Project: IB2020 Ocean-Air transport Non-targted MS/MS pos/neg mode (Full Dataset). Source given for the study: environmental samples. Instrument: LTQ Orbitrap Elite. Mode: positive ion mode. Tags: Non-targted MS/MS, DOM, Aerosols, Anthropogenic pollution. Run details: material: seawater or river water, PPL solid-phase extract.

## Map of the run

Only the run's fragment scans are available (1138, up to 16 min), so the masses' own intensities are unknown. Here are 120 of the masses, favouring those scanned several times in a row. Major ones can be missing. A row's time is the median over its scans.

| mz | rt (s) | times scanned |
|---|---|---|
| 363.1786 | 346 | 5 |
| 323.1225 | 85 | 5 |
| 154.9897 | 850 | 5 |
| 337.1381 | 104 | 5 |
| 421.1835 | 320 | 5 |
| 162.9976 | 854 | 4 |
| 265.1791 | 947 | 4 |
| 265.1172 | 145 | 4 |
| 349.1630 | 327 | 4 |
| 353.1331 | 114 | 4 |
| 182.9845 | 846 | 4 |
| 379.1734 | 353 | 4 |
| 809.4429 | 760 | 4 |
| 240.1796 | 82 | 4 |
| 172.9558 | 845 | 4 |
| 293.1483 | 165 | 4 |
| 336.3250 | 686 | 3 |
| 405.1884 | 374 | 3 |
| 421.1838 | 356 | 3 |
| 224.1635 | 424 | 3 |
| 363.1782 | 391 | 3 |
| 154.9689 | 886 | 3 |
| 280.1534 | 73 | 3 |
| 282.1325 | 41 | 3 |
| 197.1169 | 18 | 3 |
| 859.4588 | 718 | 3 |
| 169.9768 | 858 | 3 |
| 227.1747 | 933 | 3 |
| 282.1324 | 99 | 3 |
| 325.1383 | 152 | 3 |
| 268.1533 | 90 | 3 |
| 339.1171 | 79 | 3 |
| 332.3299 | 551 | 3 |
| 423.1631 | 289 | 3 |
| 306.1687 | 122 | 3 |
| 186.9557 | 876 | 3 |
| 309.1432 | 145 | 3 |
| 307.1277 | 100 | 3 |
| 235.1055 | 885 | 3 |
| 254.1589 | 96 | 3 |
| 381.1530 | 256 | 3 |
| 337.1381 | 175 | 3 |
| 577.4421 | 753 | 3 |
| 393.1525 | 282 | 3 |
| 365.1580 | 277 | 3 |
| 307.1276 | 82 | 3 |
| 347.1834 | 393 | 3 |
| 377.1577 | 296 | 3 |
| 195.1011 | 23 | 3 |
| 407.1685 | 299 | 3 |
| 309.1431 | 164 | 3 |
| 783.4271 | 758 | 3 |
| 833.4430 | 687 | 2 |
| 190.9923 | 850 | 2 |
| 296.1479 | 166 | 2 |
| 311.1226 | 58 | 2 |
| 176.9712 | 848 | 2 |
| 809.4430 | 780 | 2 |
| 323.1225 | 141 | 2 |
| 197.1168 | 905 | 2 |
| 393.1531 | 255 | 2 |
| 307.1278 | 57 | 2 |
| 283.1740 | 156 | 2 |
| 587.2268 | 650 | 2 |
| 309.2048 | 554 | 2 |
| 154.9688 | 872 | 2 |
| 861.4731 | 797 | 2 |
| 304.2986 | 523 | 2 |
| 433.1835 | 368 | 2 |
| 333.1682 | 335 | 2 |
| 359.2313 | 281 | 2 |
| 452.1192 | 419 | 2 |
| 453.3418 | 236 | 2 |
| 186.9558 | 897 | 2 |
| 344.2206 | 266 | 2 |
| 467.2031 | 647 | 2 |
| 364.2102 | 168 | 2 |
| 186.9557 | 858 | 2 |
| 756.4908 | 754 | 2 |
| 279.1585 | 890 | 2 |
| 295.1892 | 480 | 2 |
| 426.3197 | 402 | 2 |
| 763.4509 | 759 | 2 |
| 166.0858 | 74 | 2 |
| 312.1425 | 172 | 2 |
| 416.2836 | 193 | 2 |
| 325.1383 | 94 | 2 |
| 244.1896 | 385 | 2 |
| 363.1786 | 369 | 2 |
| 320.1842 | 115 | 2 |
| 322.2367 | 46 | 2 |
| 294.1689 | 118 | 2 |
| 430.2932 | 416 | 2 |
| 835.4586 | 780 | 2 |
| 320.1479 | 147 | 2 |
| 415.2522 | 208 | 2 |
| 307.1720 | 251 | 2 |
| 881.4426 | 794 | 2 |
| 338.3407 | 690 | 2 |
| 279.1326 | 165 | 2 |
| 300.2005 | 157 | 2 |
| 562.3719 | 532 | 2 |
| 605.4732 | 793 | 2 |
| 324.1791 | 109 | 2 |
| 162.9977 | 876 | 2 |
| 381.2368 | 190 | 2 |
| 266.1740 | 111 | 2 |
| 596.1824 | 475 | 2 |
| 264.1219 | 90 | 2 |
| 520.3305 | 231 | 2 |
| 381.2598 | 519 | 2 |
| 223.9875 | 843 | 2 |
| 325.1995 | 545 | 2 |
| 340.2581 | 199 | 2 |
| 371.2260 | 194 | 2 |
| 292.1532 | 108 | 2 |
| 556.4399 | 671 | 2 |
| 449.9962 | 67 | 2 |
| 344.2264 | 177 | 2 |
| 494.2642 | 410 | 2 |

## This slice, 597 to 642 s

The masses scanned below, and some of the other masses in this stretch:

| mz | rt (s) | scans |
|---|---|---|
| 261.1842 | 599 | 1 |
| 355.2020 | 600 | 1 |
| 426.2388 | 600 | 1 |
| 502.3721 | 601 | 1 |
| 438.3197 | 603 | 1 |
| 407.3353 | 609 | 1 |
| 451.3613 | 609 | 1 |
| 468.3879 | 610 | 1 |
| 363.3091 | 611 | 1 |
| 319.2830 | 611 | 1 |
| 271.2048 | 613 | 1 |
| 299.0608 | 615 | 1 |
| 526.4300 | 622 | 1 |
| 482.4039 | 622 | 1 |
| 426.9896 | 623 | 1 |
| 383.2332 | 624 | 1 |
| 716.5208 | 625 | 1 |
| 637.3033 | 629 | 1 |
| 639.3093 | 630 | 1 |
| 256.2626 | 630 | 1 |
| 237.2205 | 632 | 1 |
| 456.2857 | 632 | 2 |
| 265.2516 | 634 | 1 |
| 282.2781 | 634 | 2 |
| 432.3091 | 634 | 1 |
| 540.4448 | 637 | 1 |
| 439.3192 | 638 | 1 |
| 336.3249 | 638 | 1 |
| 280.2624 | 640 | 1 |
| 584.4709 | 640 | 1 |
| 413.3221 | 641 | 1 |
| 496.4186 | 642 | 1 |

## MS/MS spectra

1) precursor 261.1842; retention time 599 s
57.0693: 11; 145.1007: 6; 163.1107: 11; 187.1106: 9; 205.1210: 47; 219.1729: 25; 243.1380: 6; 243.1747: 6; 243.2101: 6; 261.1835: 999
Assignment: The ion is C17H25O2+. Confidence 0.97.
Annotated peaks: 261.1835 = C17H25O2+ precursor; 219.1729 = C15H23O+ (C2H2O lost); 205.1210 = C13H17O2+ (C4H8 lost); 187.1106 = C13H15O+ (C4H10O lost); 163.1107 = C11H15O+ (C6H10O lost); 145.1007 = C11H13+ (C6H12O2 lost); 57.0693 = C4H9+

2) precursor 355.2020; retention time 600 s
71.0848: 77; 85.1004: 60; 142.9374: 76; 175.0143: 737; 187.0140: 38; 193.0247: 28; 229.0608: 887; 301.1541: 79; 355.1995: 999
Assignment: Ion C19H32O4P+, likely [M+H]+ of C19H31O4P; structure open. Confidence 0.91. Likely class: Organic phosphoric acids and derivatives.
Annotated peaks: 355.1995 = C19H32O4P+ precursor; 301.1541 = C15H26O4P+ (C4H6 lost); 229.0608 = C10H14O4P+ (C9H18 lost); 187.0140 = C7H8O4P+ (C12H24 lost); 175.0143 = C6H8O4P+ (C13H24 lost); 85.1004 = C6H13+; 71.0848 = C5H11+

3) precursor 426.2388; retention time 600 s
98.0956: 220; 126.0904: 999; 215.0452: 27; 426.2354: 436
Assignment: Candidate ion formulas, none certain: C22H37NO5P+, score 0.71. Top candidate: [M+H]+ of C22H36NO5P. Under C22H37NO5P+: assigned product ions: 126.0904 C7H12NO+, 98.0956 C6H12N+.

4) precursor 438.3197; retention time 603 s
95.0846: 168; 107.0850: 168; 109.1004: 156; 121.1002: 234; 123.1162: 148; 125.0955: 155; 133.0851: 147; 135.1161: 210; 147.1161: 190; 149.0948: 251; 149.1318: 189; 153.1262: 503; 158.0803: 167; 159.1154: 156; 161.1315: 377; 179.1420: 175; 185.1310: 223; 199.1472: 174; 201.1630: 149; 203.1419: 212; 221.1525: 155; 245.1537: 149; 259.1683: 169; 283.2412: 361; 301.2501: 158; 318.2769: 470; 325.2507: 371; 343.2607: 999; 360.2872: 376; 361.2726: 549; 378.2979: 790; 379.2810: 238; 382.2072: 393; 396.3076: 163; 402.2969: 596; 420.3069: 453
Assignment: The ion is C25H44NO5+. Confidence 0.99.
Annotated peaks: 420.3069 = C25H42NO4+ (H2O lost); 402.2969 = C25H40NO3+ (2 H2O lost); 396.3076 = C23H42NO4+ (C2H2O lost); 379.2810 = C23H39O4+ (C2H5NO lost); 378.2979 = C23H40NO3+ (C2H4O2 lost); 361.2726 = C23H37O3+ (C2H7NO2 lost); 360.2872 = C23H38NO2+ (C2H6O3 lost); 343.2607 = C23H35O2+; 325.2507 = C23H33O+; 318.2769 = C21H36NO+ (C4H8O4 lost); 301.2501 = C21H33O+ (C4H11NO4 lost); 221.1525 = C14H21O2+; 203.1419 = C14H19O+; 201.1630 = C15H21+; 199.1472 = C15H19+; 185.1310 = C14H17+; 179.1420 = C12H19O+; 161.1315 = C12H17+; 159.1154 = C12H15+; 158.0803 = C7H12NO3+; 153.1262 = C10H17O+; 149.1318 = C11H17+; 149.0948 = C10H13O+; 147.1161 = C11H15+; 135.1161 = C10H15+; 125.0955 = C8H13O+; 123.1162 = C9H15+; 121.1002 = C9H13+; 109.1004 = C8H13+; 107.0850 = C8H11+; 95.0846 = C7H11+

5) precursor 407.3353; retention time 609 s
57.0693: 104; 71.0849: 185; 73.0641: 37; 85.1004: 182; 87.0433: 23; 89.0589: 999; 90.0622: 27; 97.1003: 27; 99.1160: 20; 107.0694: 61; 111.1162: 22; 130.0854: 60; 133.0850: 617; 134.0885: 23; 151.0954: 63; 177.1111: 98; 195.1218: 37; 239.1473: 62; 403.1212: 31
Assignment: Laureth-5, C22H46O6, [M+H]+, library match (level 2). SMILES CCCCCCCCCCCCOCCOCCOCCOCCOCCO Chain, branch and double-bond positions are not determined. (Organic oxygen compounds > Organooxygen compounds).
Annotated peaks: 239.1473 = C10H23O6+ (C12H24 lost); 195.1218 = C8H19O5+; 151.0954 = C6H15O4+; 111.1162 = C8H15+; 99.1160 = C7H15+; 97.1003 = C7H13+; 87.0433 = C4H7O2+; 85.1004 = C6H13+; 73.0641 = C4H9O+; 71.0849 = C5H11+; 57.0693 = C4H9+

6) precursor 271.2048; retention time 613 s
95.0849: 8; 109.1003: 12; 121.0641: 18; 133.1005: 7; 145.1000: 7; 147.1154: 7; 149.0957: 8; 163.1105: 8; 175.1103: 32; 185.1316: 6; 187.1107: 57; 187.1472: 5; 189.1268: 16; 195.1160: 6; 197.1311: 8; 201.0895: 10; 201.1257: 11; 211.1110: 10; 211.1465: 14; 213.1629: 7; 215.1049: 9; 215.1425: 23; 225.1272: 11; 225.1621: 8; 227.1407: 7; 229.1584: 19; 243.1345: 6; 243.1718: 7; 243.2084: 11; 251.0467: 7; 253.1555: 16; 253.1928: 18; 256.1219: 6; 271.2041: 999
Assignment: Tentative composition C19H27O+. A better scan would help confirm this. Confidence 0.88.
Annotated peaks: 271.2041 = C19H27O+ precursor; 253.1928 = C19H25+ (H2O lost); 243.2084 = C18H27+ (CO lost); 243.1718 = C17H23O+ (C2H4 lost); 227.1407 = C16H19O+ (C3H8 lost); 225.1621 = C17H21+ (C2H6O lost); 215.1425 = C15H19O+ (C4H8 lost); 213.1629 = C16H21+ (C3H6O lost); 211.1465 = C16H19+ (C3H8O lost); 201.1257 = C14H17O+ (C5H10 lost); 197.1311 = C15H17+ (C4H10O lost); 189.1268 = C13H17O+ (C6H10 lost); 187.1472 = C14H19+ (C5H8O lost); 187.1107 = C13H15O+ (C6H12 lost); 185.1316 = C14H17+ (C5H10O lost); 175.1103 = C12H15O+ (C7H12 lost); 163.1105 = C11H15O+ (C8H12 lost); 149.0957 = C10H13O+ (C9H14 lost); 147.1154 = C11H15+ (C8H12O lost); 145.1000 = C11H13+ (C8H14O lost); 133.1005 = C10H13+ (C9H14O lost); 121.0641 = C8H9O+ (C11H18 lost); 109.1003 = C8H13+ (C11H14O lost); 95.0849 = C7H11+ (C12H16O lost)

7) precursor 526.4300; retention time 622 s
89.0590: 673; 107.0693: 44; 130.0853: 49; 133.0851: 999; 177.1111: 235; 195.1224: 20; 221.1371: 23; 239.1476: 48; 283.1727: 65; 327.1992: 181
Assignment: Ion C27H60NO8+, likely [M+NH4]+ of C27H56O8; structure open. Confidence 0.99. Likely class: Organooxygen compounds.
Annotated peaks: 327.1992 = C14H31O8+ (C13H29N lost); 283.1727 = C12H27O7+; 239.1476 = C10H23O6+; 107.0693 = C4H11O3+
Possible structures for C27H56O8 [M+NH4]+ (probability): CCCCCCCCCCCCCOCCOCCOCCOCCOCCOCCOCCO, p=0.19; CCCCCCCCCCCC(C)OCCOCCOCCOCCOCCOCCOCCO (in silico), p=0.10; none of these, p=0.71

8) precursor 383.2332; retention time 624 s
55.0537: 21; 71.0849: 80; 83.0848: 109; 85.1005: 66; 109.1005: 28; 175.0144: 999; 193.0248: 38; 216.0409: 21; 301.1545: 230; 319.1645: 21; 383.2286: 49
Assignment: Small ions: 85.1005 C6H13+, 83.0848 C6H11+, 71.0849 C5H11+. Candidate ion formulas, none certain: C21H36O4P+, score 0.43.

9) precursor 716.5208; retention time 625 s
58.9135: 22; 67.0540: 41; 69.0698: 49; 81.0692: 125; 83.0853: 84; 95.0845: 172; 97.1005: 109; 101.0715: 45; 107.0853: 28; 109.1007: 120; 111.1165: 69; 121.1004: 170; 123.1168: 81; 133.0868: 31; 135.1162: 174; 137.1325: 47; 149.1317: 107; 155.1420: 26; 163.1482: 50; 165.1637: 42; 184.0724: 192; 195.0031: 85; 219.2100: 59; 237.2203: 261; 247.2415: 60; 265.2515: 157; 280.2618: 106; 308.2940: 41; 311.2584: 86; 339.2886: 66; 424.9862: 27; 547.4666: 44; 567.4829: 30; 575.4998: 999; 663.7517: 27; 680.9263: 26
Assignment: The ion is C39H75NO8P+. Confidence 1.00. Likely class: Glycerophospholipids.
Annotated peaks: 575.4998 = C37H67O4+ (C2H8NO4P lost); 547.4666 = C35H63O4+ (C4H12NO4P lost); 280.2618 = C18H34NO+; 265.2515 = C18H33O+; 237.2203 = C16H29O+; 219.2100 = C16H27+; 195.0031 = C5H8O6P+; 184.0724 = C5H15NO4P+; 165.1637 = C12H21+; 149.1317 = C11H17+; 137.1325 = C10H17+; 135.1162 = C10H15+; 123.1168 = C9H15+; 121.1004 = C9H13+; 111.1165 = C8H15+; 109.1007 = C8H13+; 97.1005 = C7H13+; 95.0845 = C7H11+; 83.0853 = C6H11+; 81.0692 = C6H9+; 69.0698 = C5H9+; 67.0540 = C5H7+

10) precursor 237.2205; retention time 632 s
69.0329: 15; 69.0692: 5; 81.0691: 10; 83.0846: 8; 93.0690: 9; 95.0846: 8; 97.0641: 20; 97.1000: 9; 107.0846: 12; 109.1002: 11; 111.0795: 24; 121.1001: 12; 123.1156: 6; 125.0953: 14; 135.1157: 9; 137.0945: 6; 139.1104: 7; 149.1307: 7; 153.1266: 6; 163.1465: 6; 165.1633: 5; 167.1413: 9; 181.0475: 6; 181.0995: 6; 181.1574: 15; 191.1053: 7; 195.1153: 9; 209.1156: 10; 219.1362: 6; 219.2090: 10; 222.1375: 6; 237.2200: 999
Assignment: The ion is C16H29O+. Confidence 1.00.
Annotated peaks: 237.2200 = C16H29O+ precursor; 219.2090 = C16H27+ (H2O lost); 181.1574 = C12H21O+ (C4H8 lost); 167.1413 = C11H19O+ (C5H10 lost); 165.1633 = C12H21+ (C4H8O lost); 163.1465 = C12H19+ (C4H10O lost); 153.1266 = C10H17O+ (C6H12 lost); 149.1307 = C11H17+ (C5H12O lost); 139.1104 = C9H15O+ (C7H14 lost); 137.0945 = C9H13O+ (C7H16 lost); 135.1157 = C10H15+ (C6H14O lost); 125.0953 = C8H13O+ (C8H16 lost); 123.1156 = C9H15+ (C7H14O lost); 121.1001 = C9H13+ (C7H16O lost); 111.0795 = C7H11O+ (C9H18 lost); 109.1002 = C8H13+ (C8H16O lost); 107.0846 = C8H11+ (C8H18O lost); 97.1000 = C7H13+ (C9H16O lost); 97.0641 = C6H9O+ (C10H20 lost); 95.0846 = C7H11+ (C9H18O lost); 93.0690 = C7H9+ (C9H20O lost); 83.0846 = C6H11+ (C10H18O lost); 81.0691 = C6H9+ (C10H20O lost); 69.0692 = C5H9+ (C11H20O lost); 69.0329 = C4H5O+ (C12H24 lost)

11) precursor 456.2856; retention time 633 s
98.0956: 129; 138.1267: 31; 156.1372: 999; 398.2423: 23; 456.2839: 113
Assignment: Small ions: 156.1372 C9H18NO+, 98.0956 C6H12N+. Candidate ion formulas, none certain: C24H43NO5P+, score 0.43.

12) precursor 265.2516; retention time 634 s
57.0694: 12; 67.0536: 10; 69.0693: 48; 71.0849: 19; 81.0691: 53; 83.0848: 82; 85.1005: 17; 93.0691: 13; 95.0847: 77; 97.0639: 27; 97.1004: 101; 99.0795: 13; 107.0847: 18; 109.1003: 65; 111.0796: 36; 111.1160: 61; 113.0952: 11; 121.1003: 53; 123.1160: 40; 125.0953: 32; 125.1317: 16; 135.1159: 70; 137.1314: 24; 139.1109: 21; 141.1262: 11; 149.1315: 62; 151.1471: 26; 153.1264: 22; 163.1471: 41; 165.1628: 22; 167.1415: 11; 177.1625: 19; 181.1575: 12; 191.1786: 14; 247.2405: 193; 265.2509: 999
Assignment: The ion is C18H33O+. Confidence 1.00. Likely class: Fatty Acyls.
Annotated peaks: 265.2509 = C18H33O+ precursor; 247.2405 = C18H31+ (H2O lost); 191.1786 = C14H23+ (C4H10O lost); 181.1575 = C12H21O+ (C6H12 lost); 177.1625 = C13H21+ (C5H12O lost); 167.1415 = C11H19O+ (C7H14 lost); 165.1628 = C12H21+ (C6H12O lost); 163.1471 = C12H19+ (C6H14O lost); 153.1264 = C10H17O+ (C8H16 lost); 151.1471 = C11H19+ (C7H14O lost); 149.1315 = C11H17+ (C7H16O lost); 141.1262 = C9H17O+ (C9H16 lost); 139.1109 = C9H15O+ (C9H18 lost); 137.1314 = C10H17+ (C8H16O lost); 135.1159 = C10H15+ (C8H18O lost); 125.1317 = C9H17+ (C9H16O lost); 125.0953 = C8H13O+ (C10H20 lost); 123.1160 = C9H15+ (C9H18O lost); 121.1003 = C9H13+ (C9H20O lost); 113.0952 = C7H13O+ (C11H20 lost); 111.1160 = C8H15+ (C10H18O lost); 111.0796 = C7H11O+ (C11H22 lost); 109.1003 = C8H13+ (C10H20O lost); 107.0847 = C8H11+ (C10H22O lost); 99.0795 = C6H11O+ (C12H22 lost); 97.1004 = C7H13+ (C11H20O lost); 97.0639 = C6H9O+ (C12H24 lost); 95.0847 = C7H11+ (C11H22O lost); 93.0691 = C7H9+ (C11H24O lost); 85.1005 = C6H13+ (C12H20O lost); 83.0848 = C6H11+ (C12H22O lost); 81.0691 = C6H9+ (C12H24O lost); 71.0849 = C5H11+ (C13H22O lost); 69.0693 = C5H9+ (C13H24O lost); 67.0536 = C5H7+ (C13H26O lost); 57.0694 = C4H9+

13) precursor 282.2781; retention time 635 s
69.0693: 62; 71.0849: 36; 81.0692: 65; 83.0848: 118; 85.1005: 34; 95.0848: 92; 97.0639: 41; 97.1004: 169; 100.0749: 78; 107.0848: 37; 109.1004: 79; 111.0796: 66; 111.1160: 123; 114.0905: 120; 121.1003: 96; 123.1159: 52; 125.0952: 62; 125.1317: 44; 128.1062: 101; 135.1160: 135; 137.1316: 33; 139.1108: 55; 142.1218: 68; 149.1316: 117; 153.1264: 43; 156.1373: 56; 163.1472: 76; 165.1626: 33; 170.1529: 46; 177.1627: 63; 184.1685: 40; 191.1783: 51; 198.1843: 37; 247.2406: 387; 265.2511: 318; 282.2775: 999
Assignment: A weak lead: FA 18:1 amide, C18H35NO, [M+H]+. Confidence 0.51.
Annotated peaks: 282.2775 = C18H36NO+ precursor; 265.2511 = C18H33O+ (NH3 lost); 247.2406 = C18H31+ (H2O + NH3 lost); 198.1843 = C12H24NO+ (C6H12 lost); 184.1685 = C11H22NO+ (C7H14 lost); 170.1529 = C10H20NO+ (C8H16 lost); 165.1626 = C12H21+ (C6H15NO lost); 156.1373 = C9H18NO+ (C9H18 lost); 153.1264 = C10H17O+ (C8H19N lost); 149.1316 = C11H17+; 142.1218 = C8H16NO+ (C10H20 lost); 139.1108 = C9H15O+ (C9H21N lost); 137.1316 = C10H17+ (C8H19NO lost); 135.1160 = C10H15+; 128.1062 = C7H14NO+ (C11H22 lost); 125.1317 = C9H17+ (C9H19NO lost); 125.0952 = C8H13O+ (C10H23N lost); 123.1159 = C9H15+ (C9H21NO lost); 121.1003 = C9H13+; 114.0905 = C6H12NO+ (C12H24 lost); 111.1160 = C8H15+ (C10H21NO lost); 111.0796 = C7H11O+ (C11H25N lost); 109.1004 = C8H13+ (C10H23NO lost); 107.0848 = C8H11+; 100.0749 = C5H10NO+ (C13H26 lost); 97.1004 = C7H13+ (C11H23NO lost); 97.0639 = C6H9O+ (C12H27N lost); 95.0848 = C7H11+ (C11H25NO lost); 85.1005 = C6H13+ (C12H23NO lost); 83.0848 = C6H11+ (C12H25NO lost); 81.0692 = C6H9+; 71.0849 = C5H11+; 69.0693 = C5H9+

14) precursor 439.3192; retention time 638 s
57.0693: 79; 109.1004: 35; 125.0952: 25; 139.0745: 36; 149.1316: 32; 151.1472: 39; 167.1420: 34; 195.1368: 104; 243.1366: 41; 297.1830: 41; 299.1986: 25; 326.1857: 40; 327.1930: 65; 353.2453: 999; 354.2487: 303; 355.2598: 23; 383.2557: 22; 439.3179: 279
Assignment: The ion is C29H43O3+. Confidence 0.97.
Annotated peaks: 439.3179 = C29H43O3+ precursor; 353.2453 = C24H33O2+ (C5H10O lost); 327.1930 = C21H27O3+ (C8H16 lost); 297.1830 = C20H25O2+ (C9H18O lost); 243.1366 = C16H19O2+ (C13H24O lost); 195.1368 = C12H19O2+; 57.0693 = C4H9+

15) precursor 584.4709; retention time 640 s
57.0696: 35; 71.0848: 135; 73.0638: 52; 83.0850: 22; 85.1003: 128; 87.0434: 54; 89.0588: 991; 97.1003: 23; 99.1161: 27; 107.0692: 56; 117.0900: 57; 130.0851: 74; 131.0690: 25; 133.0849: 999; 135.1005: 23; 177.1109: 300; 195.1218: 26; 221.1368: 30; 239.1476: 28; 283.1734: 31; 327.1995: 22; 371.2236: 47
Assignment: Ion C30H66NO9+, likely [M+NH4]+ of C30H62O9; structure open. Confidence 0.96. Likely class: Organooxygen compounds.
Annotated peaks: 371.2236 = C16H35O9+; 177.1109 = C8H17O4+; 133.0849 = C6H13O3+; 117.0900 = C6H13O2+; 107.0692 = C4H11O3+; 89.0588 = C4H9O2+; 87.0434 = C4H7O2+; 85.1003 = C6H13+; 73.0638 = C4H9O+; 71.0848 = C5H11+
Possible structures for C30H62O9 [M+NH4]+ (probability): CCCCCCCCCCCCCCOCCOCCOCCOCCOCCOCCOCCOCCO, p=0.53; none of these, p=0.47

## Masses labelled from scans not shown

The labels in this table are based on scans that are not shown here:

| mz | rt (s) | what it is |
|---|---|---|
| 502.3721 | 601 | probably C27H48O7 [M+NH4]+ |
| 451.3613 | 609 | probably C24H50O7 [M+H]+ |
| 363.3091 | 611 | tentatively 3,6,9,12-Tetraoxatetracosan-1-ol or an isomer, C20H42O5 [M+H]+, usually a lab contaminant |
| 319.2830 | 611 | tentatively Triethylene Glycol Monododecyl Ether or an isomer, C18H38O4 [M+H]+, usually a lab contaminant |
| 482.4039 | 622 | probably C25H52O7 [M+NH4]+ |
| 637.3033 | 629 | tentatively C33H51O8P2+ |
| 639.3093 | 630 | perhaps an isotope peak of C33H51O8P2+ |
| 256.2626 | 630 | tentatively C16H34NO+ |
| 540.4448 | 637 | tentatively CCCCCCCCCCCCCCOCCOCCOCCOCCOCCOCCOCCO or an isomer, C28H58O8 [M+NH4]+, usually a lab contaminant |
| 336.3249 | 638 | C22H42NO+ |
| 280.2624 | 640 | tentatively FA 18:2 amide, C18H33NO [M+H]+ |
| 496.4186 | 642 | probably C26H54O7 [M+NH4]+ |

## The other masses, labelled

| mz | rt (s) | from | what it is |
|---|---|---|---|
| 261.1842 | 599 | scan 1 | C17H25O2+ |
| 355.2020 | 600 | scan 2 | probably C19H31O4P [M+H]+ |
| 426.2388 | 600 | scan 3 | unlabelled |
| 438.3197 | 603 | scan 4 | C25H44NO5+ |
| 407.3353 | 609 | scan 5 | putatively Laureth-5 or an isomer, C22H46O6 [M+H]+, usually a lab contaminant |
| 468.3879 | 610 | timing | probably [M+NH4]+ of the molecule that gives 451.3613 (C24H50O7) |
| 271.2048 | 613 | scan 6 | tentatively C19H27O+ |
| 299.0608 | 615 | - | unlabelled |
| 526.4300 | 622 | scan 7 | probably C27H56O8 [M+NH4]+ |
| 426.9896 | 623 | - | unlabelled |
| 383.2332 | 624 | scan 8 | unlabelled |
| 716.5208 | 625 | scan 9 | C39H75NO8P+ |
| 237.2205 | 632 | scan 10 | C16H29O+ |
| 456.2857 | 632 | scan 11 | unlabelled |
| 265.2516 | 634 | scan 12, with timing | probably [M+H-NH3]+ of the molecule that gives 282.2781 (tentatively FA 18:1 amide), usually a lab contaminant |
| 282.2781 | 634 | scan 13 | tentatively FA 18:1 amide, C18H35NO [M+H]+, usually a lab contaminant |
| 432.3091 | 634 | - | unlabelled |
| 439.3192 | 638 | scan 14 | C29H43O3+ |
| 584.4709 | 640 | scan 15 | probably C30H62O9 [M+NH4]+ |
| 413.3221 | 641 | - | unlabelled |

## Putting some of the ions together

- At 609 s, 2 masses probably come from one molecule, C24H50O7: 451.3613 [M+H]+ and 468.3879 [M+NH4]+.
- At 634 s, 2 masses probably come from one molecule, tentatively FA 18:1 amide (C18H35NO), usually a lab contaminant: 282.2781 [M+H]+ and 265.2516 [M+H-NH3]+.